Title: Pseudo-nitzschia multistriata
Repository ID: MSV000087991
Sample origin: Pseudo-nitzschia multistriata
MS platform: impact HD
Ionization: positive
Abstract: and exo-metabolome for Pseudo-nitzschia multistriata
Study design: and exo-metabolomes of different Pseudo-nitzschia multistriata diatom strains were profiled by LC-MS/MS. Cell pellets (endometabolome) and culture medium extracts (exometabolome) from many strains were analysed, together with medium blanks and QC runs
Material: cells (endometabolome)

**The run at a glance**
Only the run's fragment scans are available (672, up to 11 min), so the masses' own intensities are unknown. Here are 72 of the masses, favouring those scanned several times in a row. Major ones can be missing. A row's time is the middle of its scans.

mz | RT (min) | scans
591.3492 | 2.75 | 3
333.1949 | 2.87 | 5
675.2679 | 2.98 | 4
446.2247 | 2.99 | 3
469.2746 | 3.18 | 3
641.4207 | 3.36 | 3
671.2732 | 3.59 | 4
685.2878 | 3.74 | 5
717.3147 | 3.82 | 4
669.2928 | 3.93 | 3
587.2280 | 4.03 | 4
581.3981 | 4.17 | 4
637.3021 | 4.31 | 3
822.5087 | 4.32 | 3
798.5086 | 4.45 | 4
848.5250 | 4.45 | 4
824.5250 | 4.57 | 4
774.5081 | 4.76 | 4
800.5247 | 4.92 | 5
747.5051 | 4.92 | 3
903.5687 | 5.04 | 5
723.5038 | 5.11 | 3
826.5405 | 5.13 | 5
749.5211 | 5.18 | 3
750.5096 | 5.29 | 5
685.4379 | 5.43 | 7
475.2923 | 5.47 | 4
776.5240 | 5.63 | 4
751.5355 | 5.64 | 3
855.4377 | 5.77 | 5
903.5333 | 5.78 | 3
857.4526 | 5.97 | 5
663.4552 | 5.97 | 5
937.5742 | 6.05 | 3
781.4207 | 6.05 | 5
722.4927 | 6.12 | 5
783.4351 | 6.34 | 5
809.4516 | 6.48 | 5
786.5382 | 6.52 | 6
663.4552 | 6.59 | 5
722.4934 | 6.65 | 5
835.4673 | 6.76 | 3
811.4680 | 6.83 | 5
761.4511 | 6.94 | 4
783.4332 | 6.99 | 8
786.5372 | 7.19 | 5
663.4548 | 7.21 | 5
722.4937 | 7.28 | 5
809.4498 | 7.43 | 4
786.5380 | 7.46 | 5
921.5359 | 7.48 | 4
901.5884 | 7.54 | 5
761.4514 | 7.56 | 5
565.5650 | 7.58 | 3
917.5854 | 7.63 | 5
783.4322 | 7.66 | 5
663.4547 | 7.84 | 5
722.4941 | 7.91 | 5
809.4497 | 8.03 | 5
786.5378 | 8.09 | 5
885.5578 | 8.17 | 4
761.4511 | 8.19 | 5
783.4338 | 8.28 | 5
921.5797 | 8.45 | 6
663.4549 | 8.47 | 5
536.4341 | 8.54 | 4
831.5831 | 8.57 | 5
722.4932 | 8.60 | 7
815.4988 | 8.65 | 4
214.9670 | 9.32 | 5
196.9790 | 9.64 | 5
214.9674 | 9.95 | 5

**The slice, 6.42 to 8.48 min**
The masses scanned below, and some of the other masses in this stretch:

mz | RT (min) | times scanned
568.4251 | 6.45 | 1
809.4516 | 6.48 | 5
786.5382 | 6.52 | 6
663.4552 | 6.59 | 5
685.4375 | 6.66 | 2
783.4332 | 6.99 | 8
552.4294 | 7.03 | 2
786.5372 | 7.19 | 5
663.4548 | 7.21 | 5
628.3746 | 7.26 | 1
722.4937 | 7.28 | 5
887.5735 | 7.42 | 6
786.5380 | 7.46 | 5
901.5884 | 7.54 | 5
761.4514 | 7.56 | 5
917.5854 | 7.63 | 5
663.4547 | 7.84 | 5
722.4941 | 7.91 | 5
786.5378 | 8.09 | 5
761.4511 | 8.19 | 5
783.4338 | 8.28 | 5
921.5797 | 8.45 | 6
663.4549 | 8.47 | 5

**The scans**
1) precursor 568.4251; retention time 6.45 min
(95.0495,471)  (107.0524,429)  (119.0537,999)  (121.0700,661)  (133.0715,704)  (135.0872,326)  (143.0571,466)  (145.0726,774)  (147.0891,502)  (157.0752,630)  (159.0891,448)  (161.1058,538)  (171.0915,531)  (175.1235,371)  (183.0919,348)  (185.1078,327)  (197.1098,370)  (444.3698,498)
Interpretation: Fragments with one fitting formula: 171.0915 C11H11N2+, 95.0495 C6H7O+. No formula scored well. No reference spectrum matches.

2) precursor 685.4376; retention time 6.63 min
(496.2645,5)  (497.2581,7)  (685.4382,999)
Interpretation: [M+Na]+ of C42H63O4P; a weak lead is Tris(2,4-di-tert-butylphenyl)phosphate, CC(C)(C)c1ccc(OP(=O)(Oc2ccc(C(C)(C)C)cc2C(C)(C)C)Oc2ccc(C(C)(C)C)cc2C(C)(C)C)c(C(C)(C)C)c1 or something close to it. Another ion of the same compound would help confirm this. Confidence 0.53.

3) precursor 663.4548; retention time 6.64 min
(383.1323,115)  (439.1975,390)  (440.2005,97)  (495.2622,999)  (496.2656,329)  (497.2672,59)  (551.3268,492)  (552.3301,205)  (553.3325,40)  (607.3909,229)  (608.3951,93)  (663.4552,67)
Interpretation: Appears at about the same time as scan 2, and the two masses fit one molecule, C42H63O4P, as [M+Na]+ there and [M+H]+ here. The ion is then C42H64O4P+.

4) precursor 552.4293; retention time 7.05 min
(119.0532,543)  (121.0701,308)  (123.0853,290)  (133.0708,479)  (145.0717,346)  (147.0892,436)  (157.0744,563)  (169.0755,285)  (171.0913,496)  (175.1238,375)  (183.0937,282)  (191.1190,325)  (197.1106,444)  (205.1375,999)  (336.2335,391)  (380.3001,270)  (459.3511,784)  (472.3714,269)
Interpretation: Fragments with one fitting formula: 171.0913 C11H11N2+. No formula scored well. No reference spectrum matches.

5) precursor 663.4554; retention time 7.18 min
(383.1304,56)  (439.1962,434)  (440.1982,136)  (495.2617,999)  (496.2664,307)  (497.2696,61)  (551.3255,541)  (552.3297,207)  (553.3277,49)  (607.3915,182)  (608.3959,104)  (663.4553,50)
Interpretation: The ion is C42H64O4P+. A better scan would help confirm this.

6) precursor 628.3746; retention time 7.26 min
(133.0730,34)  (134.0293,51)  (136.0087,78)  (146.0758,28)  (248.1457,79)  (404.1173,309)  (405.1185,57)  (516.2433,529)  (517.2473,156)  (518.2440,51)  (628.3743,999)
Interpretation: The ion is C38H50N3O5+. A better scan would help confirm this.

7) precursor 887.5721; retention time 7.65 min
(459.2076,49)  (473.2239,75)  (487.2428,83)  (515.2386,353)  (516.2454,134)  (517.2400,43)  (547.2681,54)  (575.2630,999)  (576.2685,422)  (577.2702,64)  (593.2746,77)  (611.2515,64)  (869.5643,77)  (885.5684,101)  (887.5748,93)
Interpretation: Ion formula probably C55H75N4O6+. The call may need more than this one scan.

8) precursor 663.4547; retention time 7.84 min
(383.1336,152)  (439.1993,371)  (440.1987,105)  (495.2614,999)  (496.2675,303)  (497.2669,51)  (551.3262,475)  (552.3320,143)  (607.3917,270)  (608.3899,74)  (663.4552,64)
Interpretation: The ion is C42H64O4P+. A better scan would help confirm this.

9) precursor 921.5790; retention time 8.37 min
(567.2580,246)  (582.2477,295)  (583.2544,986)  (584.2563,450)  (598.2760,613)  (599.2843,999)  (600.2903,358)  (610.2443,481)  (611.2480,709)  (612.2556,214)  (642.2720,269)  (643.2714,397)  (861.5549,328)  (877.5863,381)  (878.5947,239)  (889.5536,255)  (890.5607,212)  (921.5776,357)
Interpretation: Precursor loses CO2 to 877.5863, C2H4O2 to 861.5549. No formula scored well. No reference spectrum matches.

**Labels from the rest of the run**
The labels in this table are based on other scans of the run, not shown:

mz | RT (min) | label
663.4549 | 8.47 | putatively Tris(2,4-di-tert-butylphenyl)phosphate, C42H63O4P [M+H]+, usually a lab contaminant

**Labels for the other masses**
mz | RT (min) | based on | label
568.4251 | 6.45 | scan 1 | unlabelled
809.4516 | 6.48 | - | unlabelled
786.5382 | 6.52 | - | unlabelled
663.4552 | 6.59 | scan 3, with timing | probably [M+H]+ of the molecule that gives 685.4375 (tentatively Tris(2,4-di-tert-butylphenyl)phosphate or an isomer), usually a lab contaminant
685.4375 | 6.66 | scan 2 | tentatively Tris(2,4-di-tert-butylphenyl)phosphate or an isomer, C42H63O4P [M+Na]+, usually a lab contaminant
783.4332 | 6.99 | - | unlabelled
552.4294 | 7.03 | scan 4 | unlabelled
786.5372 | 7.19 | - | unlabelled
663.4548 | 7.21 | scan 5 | probably C42H64O4P+
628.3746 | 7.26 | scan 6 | probably C38H50N3O5+
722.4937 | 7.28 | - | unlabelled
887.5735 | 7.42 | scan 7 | tentatively C55H75N4O6+
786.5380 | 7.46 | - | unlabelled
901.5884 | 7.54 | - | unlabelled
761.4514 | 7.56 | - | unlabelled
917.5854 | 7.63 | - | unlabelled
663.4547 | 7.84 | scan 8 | probably C42H64O4P+
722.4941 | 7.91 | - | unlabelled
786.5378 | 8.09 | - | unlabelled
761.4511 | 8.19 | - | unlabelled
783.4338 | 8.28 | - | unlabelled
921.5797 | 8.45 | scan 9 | unlabelled

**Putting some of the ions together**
- At 6.66 min, 2 masses probably come from one molecule, tentatively Tris(2,4-di-tert-butylphenyl)phosphate or an isomer (C42H63O4P), usually a lab contaminant: 685.4375 [M+Na]+ and 663.4552 [M+H]+.